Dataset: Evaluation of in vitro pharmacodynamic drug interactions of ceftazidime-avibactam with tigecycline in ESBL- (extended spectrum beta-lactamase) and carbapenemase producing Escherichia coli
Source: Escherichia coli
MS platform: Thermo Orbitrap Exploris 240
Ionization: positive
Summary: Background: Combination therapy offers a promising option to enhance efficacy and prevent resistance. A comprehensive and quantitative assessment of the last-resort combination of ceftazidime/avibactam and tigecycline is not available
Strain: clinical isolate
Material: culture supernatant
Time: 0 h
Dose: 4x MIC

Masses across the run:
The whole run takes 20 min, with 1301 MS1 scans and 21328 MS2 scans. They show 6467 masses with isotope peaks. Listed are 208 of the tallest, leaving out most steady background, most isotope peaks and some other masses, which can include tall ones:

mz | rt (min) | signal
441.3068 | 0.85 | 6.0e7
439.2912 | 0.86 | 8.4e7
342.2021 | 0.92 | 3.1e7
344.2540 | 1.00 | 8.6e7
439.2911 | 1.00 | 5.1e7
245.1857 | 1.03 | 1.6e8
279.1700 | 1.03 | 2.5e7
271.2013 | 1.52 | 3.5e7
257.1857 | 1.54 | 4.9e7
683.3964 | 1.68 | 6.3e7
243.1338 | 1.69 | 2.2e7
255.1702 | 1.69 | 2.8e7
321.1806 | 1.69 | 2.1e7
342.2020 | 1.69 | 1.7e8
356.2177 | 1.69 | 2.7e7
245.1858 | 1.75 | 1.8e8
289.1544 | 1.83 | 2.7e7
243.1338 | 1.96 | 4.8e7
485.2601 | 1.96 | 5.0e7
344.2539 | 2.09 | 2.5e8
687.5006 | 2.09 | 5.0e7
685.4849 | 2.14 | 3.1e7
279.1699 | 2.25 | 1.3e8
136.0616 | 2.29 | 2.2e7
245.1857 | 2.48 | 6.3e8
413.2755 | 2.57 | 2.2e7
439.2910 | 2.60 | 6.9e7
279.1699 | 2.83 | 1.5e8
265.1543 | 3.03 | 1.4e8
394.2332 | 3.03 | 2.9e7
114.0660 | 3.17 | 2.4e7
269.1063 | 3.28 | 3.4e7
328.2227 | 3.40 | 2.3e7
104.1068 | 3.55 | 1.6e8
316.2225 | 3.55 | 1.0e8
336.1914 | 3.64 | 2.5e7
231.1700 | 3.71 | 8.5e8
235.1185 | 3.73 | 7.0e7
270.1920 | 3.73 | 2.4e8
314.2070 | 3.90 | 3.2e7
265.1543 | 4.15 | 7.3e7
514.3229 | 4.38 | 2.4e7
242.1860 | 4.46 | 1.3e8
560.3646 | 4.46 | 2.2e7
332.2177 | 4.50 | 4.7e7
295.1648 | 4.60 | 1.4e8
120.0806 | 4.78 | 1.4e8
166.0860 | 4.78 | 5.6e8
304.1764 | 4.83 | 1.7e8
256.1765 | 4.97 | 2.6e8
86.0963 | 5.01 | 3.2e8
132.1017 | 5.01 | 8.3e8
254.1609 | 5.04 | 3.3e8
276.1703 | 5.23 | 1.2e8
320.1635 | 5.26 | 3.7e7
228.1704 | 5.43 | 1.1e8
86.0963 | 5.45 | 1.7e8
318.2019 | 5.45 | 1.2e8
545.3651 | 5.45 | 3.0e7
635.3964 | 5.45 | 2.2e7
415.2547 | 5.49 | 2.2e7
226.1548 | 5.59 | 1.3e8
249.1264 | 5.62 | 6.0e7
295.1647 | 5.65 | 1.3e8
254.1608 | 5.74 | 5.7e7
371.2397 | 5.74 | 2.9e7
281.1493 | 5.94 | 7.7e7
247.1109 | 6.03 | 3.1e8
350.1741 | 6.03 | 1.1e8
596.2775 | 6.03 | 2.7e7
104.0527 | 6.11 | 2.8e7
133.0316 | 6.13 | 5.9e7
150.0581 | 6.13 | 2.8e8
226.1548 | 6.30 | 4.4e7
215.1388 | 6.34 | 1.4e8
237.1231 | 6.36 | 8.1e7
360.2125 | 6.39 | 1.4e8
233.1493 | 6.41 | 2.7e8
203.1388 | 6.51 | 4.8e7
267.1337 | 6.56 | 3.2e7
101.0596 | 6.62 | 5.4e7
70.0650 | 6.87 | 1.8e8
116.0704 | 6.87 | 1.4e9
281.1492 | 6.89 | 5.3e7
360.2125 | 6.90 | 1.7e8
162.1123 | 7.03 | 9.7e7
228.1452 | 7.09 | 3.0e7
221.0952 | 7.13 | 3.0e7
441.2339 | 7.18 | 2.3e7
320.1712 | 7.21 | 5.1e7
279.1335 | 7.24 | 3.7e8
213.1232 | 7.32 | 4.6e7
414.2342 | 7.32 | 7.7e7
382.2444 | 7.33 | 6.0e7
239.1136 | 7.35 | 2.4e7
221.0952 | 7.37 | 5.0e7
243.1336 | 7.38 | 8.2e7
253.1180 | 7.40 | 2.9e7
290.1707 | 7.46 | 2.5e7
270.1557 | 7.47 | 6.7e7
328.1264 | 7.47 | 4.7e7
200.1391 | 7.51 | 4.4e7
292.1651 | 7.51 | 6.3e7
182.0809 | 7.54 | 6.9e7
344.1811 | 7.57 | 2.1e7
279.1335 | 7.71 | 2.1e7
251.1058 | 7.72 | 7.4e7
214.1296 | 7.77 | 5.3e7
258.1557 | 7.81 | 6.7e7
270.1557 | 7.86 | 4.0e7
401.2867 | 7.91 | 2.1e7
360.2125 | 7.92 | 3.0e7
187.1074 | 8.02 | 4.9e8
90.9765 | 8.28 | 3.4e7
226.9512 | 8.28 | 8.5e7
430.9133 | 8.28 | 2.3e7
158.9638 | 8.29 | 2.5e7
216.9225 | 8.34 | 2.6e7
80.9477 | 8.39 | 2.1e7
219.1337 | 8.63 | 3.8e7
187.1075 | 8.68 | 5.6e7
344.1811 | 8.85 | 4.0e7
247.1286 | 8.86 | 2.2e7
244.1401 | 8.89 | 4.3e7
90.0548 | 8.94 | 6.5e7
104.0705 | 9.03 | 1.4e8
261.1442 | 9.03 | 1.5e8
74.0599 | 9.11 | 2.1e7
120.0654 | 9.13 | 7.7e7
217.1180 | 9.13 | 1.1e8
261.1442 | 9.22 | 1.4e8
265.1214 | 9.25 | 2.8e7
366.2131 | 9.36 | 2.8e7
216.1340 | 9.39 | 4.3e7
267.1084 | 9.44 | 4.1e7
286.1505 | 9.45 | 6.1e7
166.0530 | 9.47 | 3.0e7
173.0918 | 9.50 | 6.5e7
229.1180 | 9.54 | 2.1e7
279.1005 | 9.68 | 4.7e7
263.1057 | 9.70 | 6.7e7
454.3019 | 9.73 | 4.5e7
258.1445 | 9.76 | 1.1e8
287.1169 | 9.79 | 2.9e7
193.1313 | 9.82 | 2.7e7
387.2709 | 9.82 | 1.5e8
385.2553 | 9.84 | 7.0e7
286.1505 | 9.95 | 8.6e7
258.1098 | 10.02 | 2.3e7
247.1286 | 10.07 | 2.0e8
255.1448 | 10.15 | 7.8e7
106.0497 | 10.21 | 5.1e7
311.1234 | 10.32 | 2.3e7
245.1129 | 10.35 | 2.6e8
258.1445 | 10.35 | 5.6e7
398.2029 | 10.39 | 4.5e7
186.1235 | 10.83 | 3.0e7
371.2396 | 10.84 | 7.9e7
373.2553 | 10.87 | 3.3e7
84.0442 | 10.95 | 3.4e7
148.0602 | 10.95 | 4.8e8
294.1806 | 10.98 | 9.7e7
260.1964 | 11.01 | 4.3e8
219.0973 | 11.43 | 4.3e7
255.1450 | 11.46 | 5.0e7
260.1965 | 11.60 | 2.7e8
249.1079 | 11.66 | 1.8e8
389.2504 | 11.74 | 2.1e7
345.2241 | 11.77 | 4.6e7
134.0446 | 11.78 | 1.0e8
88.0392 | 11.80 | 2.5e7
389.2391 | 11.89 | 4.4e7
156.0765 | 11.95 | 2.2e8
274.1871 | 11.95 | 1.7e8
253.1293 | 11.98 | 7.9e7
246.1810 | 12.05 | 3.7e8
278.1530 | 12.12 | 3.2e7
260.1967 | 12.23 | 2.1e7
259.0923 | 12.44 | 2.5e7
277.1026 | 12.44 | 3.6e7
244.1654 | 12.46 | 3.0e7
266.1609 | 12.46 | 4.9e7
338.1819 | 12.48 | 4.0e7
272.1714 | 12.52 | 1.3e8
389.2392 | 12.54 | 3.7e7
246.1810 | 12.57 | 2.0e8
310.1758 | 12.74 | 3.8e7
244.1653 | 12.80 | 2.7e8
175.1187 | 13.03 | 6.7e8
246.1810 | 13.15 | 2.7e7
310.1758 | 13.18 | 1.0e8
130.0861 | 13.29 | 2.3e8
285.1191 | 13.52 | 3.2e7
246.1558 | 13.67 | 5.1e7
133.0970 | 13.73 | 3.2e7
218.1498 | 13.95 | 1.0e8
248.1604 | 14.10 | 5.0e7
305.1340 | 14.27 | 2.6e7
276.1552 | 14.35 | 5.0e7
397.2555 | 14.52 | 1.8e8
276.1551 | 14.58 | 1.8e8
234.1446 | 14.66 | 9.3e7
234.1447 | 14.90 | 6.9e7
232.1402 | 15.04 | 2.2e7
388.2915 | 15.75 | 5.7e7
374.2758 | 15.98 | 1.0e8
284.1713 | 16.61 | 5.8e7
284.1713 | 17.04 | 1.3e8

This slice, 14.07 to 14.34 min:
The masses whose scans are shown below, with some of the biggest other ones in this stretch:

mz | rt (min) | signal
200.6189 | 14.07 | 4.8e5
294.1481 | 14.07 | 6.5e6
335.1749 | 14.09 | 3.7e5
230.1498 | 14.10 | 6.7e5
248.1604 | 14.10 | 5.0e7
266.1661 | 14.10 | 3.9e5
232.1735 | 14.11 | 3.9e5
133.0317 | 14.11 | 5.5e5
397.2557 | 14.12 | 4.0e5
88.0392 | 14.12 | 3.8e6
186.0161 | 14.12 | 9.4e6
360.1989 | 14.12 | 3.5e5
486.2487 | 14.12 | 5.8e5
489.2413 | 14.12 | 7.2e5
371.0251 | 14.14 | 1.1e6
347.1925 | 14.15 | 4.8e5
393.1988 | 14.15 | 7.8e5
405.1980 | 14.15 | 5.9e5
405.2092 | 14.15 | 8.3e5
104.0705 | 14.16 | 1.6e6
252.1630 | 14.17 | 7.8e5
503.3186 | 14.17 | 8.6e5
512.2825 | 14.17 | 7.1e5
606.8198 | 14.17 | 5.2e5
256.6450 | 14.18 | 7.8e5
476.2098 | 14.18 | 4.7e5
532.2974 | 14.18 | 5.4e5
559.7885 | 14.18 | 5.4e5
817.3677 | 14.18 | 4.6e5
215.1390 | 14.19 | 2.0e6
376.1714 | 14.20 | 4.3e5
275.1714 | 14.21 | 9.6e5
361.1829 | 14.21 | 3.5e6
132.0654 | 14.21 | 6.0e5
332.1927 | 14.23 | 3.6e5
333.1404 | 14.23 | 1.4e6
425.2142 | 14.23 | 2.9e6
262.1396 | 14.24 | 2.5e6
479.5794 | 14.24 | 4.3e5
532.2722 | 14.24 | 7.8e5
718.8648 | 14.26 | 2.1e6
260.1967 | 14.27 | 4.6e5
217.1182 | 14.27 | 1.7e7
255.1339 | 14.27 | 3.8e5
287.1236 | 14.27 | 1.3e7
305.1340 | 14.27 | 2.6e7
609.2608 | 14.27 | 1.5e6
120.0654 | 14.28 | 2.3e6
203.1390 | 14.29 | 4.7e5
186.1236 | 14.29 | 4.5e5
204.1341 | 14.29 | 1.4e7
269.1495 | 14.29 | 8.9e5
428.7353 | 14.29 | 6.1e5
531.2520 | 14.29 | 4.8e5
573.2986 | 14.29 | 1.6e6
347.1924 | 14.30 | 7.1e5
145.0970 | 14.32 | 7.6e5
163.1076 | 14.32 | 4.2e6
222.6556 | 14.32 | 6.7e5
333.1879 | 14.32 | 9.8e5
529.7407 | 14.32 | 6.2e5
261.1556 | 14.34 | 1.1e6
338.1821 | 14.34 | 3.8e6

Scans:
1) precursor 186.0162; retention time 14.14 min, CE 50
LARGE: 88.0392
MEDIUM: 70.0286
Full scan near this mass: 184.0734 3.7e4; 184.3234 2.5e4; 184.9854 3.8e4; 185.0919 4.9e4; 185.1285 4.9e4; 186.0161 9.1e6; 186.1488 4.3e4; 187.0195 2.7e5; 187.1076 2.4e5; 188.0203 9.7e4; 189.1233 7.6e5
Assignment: Precursor loses H3PO4 to 88.0392. Assigned ions: 88.0392 C3H6NO2+, 70.0286 C3H4NO+. [M+H]+ of C3H8NO6P, probably O-phosphoserine, NC(COP(=O)(O)O)C(=O)O.
Possible structures for C3H8NO6P [M+H]+ (probability): O-phosphoserine, NC(COP(=O)(O)O)C(=O)O: 0.89 | other: 0.11

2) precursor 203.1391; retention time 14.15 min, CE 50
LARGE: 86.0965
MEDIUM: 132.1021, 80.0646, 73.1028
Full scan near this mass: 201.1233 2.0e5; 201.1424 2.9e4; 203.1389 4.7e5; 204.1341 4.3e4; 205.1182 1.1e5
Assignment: Assigned product ions: 132.1021 C6H14NO2+, 86.0965 C5H12N+. Likely formula C9H18N2O3 ([M+H]+, ion C9H19N2O3+).

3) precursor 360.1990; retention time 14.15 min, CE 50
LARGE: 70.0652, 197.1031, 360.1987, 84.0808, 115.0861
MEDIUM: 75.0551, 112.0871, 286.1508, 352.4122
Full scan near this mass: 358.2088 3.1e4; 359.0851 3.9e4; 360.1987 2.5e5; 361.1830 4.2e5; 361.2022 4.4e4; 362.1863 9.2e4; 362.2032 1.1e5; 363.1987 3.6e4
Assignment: Fragments: 197.1031 C8H13N4O2+, 115.0861 C5H11N2O+, 112.0871 C5H10N3+, 84.0808 C5H10N+, 75.0551 C2H7N2O+, 70.0652 C4H8N+. Best ion formula, uncertain: C13H26N7O5+.
Possible structures for C13H25N7O5 [M+H]+ (probability): Gly-Arg-Gln, NCC(=O)NC(CCCN=C(N)N)C(=O)NC(CCC(N)=O)C(=O)O: 0.10 | other: 0.90

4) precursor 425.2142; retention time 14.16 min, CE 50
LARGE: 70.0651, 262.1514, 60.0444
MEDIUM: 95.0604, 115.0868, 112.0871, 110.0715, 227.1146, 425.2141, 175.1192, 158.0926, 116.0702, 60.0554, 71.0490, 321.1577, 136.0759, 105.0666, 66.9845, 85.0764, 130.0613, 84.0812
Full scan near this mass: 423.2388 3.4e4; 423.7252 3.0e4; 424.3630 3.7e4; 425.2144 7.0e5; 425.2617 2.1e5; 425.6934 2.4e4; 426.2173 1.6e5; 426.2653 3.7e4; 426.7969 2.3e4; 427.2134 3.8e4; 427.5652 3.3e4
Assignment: Fragment formulas: 262.1514 C9H20N5O4+, 70.0651 C4H8N+, 60.0444 C2H6NO+. Tentatively Ser-Arg-Tyr, NC(N)=NCCCC(NC(=O)C(N)CO)C(=O)NC(Cc1ccc(O)cc1)C(=O)O or a related isomer (C18H28N6O6, [M+H]+).
Possible structures for C18H28N6O6 [M+H]+ (probability): Ser-Arg-Tyr, NC(N)=NCCCC(NC(=O)C(N)CO)C(=O)NC(Cc1ccc(O)cc1)C(=O)O: 0.36 | other: 0.64

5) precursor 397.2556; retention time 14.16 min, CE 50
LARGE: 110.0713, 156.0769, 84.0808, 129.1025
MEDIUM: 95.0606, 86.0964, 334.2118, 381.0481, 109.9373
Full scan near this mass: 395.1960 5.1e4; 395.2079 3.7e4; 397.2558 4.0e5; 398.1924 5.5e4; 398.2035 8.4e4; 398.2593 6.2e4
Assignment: Tentatively CC(C)CC(NC(=O)C(N)CCCCN)C(=O)NC(Cc1cnc[nH]1)C(=O)O or a related isomer (C18H32N6O4, [M+H]+). Likely class: Polypeptides.
Possible structures for C18H32N6O4 [M+H]+ (probability): CC(C)CC(NC(=O)C(N)CCCCN)C(=O)NC(Cc1cnc[nH]1)C(=O)O: 0.07 | CCC(C)C(NC(=O)C(N)CCCCN)C(=O)NC(Cc1cnc[nH]1)C(=O)O: 0.07 | other: 0.86

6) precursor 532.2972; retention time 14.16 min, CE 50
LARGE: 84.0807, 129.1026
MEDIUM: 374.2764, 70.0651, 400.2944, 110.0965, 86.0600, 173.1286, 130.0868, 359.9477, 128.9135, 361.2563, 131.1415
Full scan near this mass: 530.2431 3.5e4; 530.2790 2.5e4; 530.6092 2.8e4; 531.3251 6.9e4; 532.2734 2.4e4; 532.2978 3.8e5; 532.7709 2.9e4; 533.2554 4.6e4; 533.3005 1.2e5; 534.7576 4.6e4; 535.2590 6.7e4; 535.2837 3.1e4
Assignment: Small ions: 129.1026 C6H13N2O+, 110.0965 C7H12N+, 86.0600 C4H8NO+, 84.0807 C5H10N+, 70.0651 C4H8N+. Commonly read as 84.0807 (lysine or pipecolate immonium), 70.0651 (proline immonium), though other structures fit. Ranked ion formulas (unconfirmed): C23H42N5O9+ 0.19. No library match.

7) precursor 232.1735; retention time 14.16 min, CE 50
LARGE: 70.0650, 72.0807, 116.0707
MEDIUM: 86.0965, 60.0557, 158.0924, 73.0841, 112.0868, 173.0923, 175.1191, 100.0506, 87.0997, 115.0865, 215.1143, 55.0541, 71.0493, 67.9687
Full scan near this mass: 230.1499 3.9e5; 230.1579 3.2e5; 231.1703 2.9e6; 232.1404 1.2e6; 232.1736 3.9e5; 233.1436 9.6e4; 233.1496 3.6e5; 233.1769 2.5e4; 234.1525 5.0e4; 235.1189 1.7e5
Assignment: Likely formula C11H22N2O3 ([M+H]+, ion C11H23N2O3+). What was isolated is the M+1 isotope of that ion. The spectrum may be mixed.

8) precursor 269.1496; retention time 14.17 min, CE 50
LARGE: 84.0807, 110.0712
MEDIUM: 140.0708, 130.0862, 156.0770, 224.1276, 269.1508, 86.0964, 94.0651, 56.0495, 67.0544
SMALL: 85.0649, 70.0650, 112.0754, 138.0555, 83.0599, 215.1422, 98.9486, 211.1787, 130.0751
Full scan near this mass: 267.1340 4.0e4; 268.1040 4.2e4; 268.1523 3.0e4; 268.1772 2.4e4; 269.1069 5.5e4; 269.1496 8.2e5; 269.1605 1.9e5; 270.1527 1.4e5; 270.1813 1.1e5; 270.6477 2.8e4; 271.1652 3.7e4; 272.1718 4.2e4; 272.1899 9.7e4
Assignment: Precursor loses CH3NO to 224.1276. Assigned ions: 140.0708 C7H10NO2+, 84.0807 C5H10N+. Best ion formula, uncertain: C13H21N2O4+.

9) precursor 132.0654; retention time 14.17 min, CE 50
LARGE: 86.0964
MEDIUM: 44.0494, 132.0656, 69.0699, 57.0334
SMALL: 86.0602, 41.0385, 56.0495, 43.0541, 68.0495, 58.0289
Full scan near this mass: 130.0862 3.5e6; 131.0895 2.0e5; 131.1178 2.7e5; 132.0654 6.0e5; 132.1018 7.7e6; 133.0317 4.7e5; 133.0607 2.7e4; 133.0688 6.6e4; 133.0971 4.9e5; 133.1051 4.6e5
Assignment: Fragments: 57.0334 C3H5O+, 44.0494 C2H6N+. Ion formula C5H10NO3+; adduct and structure open. Some main peaks are unassigned, so the spectrum may be mixed. The spectrum may be mixed.

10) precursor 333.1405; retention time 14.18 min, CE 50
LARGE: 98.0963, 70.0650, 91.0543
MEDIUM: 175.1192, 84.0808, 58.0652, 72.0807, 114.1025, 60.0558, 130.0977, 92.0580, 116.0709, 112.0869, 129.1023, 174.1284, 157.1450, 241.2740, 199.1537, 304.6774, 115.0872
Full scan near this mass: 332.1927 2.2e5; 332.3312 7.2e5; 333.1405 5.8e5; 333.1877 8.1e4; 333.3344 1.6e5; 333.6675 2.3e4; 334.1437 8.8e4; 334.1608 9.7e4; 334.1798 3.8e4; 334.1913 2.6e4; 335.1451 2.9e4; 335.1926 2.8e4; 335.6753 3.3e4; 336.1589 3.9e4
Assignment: Small ions: 98.0963 C6H12N+, 91.0543 C7H7+, 84.0808 C5H10N+, 70.0650 C4H8N+, 58.0652 C3H8N+. Commonly read as 91.0543 (benzyl or tropylium), 84.0808 (lysine or pipecolate immonium), 70.0650 (proline immonium), though other structures fit. Ranked ion formulas (unconfirmed): C12H21N4O7+ 0.25. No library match.

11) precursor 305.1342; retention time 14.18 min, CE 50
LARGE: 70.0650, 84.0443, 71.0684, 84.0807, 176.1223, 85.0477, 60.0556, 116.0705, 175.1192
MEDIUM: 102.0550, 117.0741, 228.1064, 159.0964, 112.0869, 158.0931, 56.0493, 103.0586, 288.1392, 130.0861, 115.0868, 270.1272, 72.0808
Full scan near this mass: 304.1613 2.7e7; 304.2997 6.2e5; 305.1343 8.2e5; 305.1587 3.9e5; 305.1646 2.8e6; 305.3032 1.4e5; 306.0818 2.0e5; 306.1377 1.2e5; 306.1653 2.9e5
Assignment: Fragment formulas: 116.0705 C5H10NO2+, 102.0550 C4H8NO2+, 84.0807 C5H10N+, 84.0443 C4H6NO+, 70.0650 C4H8N+, 56.0493 C3H6N+. Best ion formula, uncertain: C12H21N2O7+. The spectrum may be mixed.

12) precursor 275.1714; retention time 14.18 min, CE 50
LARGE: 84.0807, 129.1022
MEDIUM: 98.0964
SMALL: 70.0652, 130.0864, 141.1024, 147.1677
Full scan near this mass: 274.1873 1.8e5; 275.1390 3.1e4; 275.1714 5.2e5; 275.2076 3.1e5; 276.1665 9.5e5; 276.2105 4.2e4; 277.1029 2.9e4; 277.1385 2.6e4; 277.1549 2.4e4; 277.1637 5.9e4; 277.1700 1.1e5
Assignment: Peaks explained: 129.1022 C6H13N2O+, 98.0964 C6H12N+, 84.0807 C5H10N+. Tentatively Lys-Gln, NCCCCC(N)C(=O)NC(CCC(N)=O)C(=O)O or a related isomer (C11H22N4O4, [M+H]+).

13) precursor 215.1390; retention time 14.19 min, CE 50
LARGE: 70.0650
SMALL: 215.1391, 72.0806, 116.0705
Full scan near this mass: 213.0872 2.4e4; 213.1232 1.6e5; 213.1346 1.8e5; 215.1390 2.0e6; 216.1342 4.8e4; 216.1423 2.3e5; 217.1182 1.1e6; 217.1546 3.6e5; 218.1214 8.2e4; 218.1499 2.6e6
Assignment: [M+H]+ of C10H18N2O3; probably H-Pro-Val-OH, CC(C)C(NC(=O)C1CCCN1)C(=O)O or a near isomer. Likely class: Carboxylic acids and derivatives.

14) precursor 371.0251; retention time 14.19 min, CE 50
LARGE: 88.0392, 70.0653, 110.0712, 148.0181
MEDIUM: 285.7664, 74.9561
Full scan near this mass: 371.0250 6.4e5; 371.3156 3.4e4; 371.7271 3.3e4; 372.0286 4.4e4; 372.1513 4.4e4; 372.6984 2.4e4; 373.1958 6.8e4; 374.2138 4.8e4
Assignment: Comes out with scan 1, and together they fit one molecule, C3H8NO6P, as [M+H]+ there and [2M+H]+ here. So this ion is probably C6H17N2O12P2+.

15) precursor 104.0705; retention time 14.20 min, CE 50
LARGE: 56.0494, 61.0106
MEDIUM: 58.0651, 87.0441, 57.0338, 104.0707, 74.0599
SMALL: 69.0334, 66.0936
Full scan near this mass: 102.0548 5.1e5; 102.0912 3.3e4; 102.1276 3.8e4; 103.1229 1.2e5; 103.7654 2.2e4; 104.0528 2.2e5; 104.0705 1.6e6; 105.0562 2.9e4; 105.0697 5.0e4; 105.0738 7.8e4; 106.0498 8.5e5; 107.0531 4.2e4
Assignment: Precursor loses NH3 to 87.0441, CH2O2 to 58.0651. Peaks explained: 87.0441 C4H7O2+, 74.0599 C3H8NO+, 58.0651 C3H8N+, 57.0338 C3H5O+, 56.0494 C3H6N+. Likely formula C4H9NO2 ([M+H]+, ion C4H10NO2+).
Possible structures for C4H9NO2 [M+H]+ (probability): (3-aminooxetan-3-yl)methanol, NC1(CO)COC1: 0.11 | other: 0.89

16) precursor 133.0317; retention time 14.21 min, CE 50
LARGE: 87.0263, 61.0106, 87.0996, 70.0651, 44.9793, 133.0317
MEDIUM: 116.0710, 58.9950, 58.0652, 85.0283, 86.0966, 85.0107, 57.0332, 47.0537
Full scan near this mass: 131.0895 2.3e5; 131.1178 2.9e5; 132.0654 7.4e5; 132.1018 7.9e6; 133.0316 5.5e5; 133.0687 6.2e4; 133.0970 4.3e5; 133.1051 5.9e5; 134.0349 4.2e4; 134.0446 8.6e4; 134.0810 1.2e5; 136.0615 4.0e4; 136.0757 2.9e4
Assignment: Precursor loses CH2O2 to 87.0263. Small ions: 85.0283 C4H5O2+, 57.0332 C3H5O+. Formula: undetermined. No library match. The spectrum may be mixed.

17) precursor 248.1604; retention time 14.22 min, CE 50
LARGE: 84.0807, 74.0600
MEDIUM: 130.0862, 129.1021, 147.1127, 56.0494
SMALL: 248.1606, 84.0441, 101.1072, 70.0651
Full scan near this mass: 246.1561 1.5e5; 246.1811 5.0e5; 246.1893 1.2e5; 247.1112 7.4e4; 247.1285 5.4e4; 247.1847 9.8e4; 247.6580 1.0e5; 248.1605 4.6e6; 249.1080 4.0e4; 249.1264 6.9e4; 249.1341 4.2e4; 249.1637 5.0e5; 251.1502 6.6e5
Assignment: Assigned product ions: 84.0807 C5H10N+, 74.0600 C3H8NO+. [M+H]+ of C10H21N3O4; probably Thr-Lys, CC(O)C(N)C(=O)NC(CCCCN)C(=O)O or a near isomer.

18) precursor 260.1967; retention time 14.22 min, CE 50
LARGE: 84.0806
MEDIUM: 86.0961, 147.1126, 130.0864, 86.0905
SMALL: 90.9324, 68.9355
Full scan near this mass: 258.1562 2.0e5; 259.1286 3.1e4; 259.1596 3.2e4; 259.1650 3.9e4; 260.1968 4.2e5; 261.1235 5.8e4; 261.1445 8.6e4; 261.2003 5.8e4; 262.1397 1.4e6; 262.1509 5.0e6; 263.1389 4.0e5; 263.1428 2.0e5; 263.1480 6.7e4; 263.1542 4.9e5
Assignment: Fragments: 147.1126 C6H15N2O2+, 130.0864 C6H12NO2+, 86.0961 C5H12N+, 84.0806 C5H10N+. Tentatively H-Lys-Leu-OH, CC(C)CC(NC(=O)C(N)CCCCN)C(=O)O or a related isomer (C12H25N3O3, [M+H]+). Likely class: Carboxylic acids and derivatives.

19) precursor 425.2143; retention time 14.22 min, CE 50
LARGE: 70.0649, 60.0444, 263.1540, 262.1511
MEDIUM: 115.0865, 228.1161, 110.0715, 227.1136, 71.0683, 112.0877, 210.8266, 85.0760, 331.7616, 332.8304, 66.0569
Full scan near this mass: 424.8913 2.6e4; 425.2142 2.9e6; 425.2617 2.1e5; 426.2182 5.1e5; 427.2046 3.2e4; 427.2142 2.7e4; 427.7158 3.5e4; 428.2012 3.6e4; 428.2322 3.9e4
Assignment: Assigned product ions: 262.1511 C9H20N5O4+, 70.0649 C4H8N+, 60.0444 C2H6NO+. Tentatively Ser-Arg-Tyr, NC(N)=NCCCC(NC(=O)C(N)CO)C(=O)NC(Cc1ccc(O)cc1)C(=O)O or a related isomer (C18H28N6O6, [M+H]+).
Possible structures for C18H28N6O6 [M+H]+ (probability): Ser-Arg-Tyr, NC(N)=NCCCC(NC(=O)C(N)CO)C(=O)NC(Cc1ccc(O)cc1)C(=O)O: 0.41 | other: 0.59

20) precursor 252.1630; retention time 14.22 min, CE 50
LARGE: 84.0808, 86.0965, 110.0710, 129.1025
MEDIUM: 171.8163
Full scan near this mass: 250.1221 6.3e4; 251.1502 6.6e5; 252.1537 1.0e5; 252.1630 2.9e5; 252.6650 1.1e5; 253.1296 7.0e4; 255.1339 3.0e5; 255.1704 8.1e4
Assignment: Small ions: 86.0965 C5H12N+. Commonly read as 86.0965 (leucine or isoleucine immonium), though other structures fit. Formula: undetermined. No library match.

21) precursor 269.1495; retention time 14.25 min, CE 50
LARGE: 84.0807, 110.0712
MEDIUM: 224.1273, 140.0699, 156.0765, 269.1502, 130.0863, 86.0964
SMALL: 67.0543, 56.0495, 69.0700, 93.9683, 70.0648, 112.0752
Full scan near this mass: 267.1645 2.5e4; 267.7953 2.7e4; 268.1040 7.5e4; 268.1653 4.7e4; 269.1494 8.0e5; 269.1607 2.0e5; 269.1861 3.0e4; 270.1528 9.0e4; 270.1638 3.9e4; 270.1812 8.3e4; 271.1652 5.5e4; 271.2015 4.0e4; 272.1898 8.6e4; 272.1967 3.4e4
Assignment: Precursor loses CH3NO to 224.1273. Fragment formulas: 224.1273 C12H18NO3+, 140.0699 C7H10NO2+, 130.0863 C6H12NO2+, 84.0807 C5H10N+. Best ion formula, uncertain: C13H21N2O4+.

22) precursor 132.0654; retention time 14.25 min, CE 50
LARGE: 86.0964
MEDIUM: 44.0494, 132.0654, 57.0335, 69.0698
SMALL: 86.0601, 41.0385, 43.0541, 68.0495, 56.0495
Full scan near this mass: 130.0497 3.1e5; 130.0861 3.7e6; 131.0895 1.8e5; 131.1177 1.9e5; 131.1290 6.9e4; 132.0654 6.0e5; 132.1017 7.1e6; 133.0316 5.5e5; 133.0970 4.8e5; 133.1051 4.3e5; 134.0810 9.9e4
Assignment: Peaks explained: 86.0601 C4H8NO+, 57.0335 C3H5O+, 44.0494 C2H6N+. Ion formula C5H10NO3+; adduct and structure open. Some main peaks are unassigned, so the spectrum may be mixed. The spectrum may be mixed.

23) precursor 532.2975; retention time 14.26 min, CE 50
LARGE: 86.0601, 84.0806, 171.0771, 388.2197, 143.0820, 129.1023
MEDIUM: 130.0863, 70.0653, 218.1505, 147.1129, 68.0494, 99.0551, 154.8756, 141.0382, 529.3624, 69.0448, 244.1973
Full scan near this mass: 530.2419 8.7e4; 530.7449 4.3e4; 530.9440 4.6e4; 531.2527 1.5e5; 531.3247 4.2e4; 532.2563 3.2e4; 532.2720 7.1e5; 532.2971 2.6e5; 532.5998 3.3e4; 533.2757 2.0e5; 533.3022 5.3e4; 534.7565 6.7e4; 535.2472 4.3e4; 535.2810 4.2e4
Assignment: Small ions: 130.0863 C6H12NO2+, 129.1023 C6H13N2O+, 86.0601 C4H8NO+, 84.0806 C5H10N+, 70.0653 C4H8N+. Commonly read as 84.0806 (lysine or pipecolate immonium), 70.0653 (proline immonium), though other structures fit. Formula: undetermined. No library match. The spectrum may be mixed.

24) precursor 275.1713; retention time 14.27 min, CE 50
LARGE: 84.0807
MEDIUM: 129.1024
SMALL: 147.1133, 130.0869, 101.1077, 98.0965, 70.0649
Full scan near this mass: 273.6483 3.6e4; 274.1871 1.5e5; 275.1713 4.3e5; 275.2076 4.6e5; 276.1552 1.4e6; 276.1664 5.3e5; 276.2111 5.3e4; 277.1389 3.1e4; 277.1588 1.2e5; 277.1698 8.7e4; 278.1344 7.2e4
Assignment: Fragment formulas: 129.1024 C6H13N2O+, 84.0807 C5H10N+. Tentatively Lys-Gln, NCCCCC(N)C(=O)NC(CCC(N)=O)C(=O)O or a related isomer (C11H22N4O4, [M+H]+). The spectrum may be mixed.

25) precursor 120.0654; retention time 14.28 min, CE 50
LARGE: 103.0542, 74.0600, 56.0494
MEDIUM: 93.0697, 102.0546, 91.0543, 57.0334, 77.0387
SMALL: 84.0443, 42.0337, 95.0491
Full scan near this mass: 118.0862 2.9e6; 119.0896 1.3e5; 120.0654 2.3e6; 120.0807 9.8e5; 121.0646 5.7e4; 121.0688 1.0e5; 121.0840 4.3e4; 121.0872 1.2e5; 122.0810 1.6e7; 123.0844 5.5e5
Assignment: Precursor loses H2O to 102.0546, CH2O2 to 74.0600, CH2O2 + H2O to 56.0494. Fragment formulas: 74.0600 C3H8NO+, 56.0494 C3H6N+. Ion formula C4H10NO3+; adduct and structure open. Likely class: Carboxylic acids and derivatives.

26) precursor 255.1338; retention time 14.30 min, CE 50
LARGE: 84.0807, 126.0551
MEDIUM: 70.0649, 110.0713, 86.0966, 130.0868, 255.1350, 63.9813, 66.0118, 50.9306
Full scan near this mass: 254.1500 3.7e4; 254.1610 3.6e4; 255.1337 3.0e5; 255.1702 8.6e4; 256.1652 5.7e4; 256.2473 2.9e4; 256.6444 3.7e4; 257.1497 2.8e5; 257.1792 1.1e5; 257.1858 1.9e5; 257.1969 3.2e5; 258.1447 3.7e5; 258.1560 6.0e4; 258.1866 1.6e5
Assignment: Assigned ions: 130.0868 C6H12NO2+, 126.0551 C6H8NO2+, 86.0966 C5H12N+, 84.0807 C5H10N+, 70.0649 C4H8N+. Likely formula C12H18N2O4 ([M+H]+, ion C12H19N2O4+).
Possible structures for C12H18N2O4 [M+H]+ (probability): Pyridosine, Cc1cc(=O)c(O)cn1CCCCC(N)C(=O)O: 0.08 | Furosine, NC(CCCCNCC(=O)c1ccco1)C(=O)O: 0.06 | other: 0.86

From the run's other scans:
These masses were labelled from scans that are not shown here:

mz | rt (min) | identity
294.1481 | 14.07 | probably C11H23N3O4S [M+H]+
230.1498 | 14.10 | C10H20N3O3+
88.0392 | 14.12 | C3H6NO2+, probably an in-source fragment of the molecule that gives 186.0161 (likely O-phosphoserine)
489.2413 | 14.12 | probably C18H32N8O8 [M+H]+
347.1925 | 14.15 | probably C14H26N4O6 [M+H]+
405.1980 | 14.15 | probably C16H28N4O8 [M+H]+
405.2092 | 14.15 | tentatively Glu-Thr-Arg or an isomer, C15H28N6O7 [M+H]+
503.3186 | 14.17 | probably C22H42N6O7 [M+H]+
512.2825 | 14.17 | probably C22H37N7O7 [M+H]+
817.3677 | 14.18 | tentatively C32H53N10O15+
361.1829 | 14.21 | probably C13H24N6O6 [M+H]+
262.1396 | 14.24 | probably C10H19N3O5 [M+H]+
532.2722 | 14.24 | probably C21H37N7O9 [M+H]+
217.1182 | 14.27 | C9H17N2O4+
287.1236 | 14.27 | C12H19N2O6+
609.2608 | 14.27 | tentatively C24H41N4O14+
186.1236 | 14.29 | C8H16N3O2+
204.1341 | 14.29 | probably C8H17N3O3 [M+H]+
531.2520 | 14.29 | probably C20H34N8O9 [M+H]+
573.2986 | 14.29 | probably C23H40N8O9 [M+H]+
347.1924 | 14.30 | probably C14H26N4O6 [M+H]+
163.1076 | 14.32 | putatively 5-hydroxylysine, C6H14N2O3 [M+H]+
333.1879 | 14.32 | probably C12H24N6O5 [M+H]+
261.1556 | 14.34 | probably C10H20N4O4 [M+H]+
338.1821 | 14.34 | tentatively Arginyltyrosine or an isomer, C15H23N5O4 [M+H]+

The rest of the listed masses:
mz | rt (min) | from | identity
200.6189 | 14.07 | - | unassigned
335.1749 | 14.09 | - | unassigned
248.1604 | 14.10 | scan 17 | likely Thr-Lys or an isomer, C10H21N3O4 [M+H]+
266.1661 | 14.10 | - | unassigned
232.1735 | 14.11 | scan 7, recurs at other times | perhaps an isotope peak of C11H23N2O3+ (perhaps background, or a peak's tail)
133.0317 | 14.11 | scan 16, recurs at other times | unassigned (perhaps background, or a peak's tail)
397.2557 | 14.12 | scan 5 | tentatively CC(C)CC(NC(=O)C(N)CCCCN)C(=O)NC(Cc1cnc[nH]1)C(=O)O or an isomer, C18H32N6O4 [M+H]+
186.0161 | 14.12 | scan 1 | likely O-phosphoserine, C3H8NO6P [M+H]+
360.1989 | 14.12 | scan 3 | tentatively C13H26N7O5+
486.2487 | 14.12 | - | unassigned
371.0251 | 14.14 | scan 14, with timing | probably [2M+H]+ of the molecule that gives 186.0161 (likely O-phosphoserine)
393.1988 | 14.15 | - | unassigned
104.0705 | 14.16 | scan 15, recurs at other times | probably C4H9NO2 [M+H]+ (perhaps background, or a peak's tail)
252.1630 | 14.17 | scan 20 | unassigned
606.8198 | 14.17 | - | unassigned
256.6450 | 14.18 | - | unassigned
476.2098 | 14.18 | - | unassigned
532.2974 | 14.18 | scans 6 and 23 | unassigned
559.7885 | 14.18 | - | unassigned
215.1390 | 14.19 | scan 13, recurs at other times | likely H-Pro-Val-OH or an isomer, C10H18N2O3 [M+H]+ (perhaps background, or a peak's tail)
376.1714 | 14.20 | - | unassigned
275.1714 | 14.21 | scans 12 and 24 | tentatively Lys-Gln or an isomer, C11H22N4O4 [M+H]+
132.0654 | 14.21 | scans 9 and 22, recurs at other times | probably C5H10NO3+ (the spectrum may be mixed) (perhaps background, or a peak's tail)
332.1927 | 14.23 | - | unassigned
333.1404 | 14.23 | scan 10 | unassigned
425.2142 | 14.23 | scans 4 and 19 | tentatively Ser-Arg-Tyr or an isomer, C18H28N6O6 [M+H]+
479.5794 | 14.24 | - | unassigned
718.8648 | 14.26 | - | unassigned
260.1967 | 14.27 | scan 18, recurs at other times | tentatively H-Lys-Leu-OH or an isomer, C12H25N3O3 [M+H]+ (perhaps background, or a peak's tail)
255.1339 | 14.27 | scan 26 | probably C12H18N2O4 [M+H]+
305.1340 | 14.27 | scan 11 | tentatively C12H21N2O7+ (the spectrum may be mixed)
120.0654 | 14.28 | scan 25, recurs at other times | C4H10NO3+ (perhaps background, or a peak's tail)
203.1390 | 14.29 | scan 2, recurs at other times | probably C9H18N2O3 [M+H]+ (perhaps background, or a peak's tail)
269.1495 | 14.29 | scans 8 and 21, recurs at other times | tentatively C13H21N2O4+ (perhaps background, or a peak's tail)
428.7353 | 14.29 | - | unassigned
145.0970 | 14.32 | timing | probably [M+H-H2O]+ of the molecule that gives 163.1076 (putatively 5-hydroxylysine)
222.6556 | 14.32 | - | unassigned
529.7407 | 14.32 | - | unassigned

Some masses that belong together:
- At 14.12 min, 3 masses probably come from one molecule, likely O-phosphoserine (C3H8NO6P): 186.0161 [M+H]+, 371.0251 [2M+H]+ and 88.0392 fragment.
- At 14.32 min, 2 masses probably come from one molecule, putatively 5-hydroxylysine (C6H14N2O3): 163.1076 [M+H]+ and 145.0970 [M+H-H2O]+.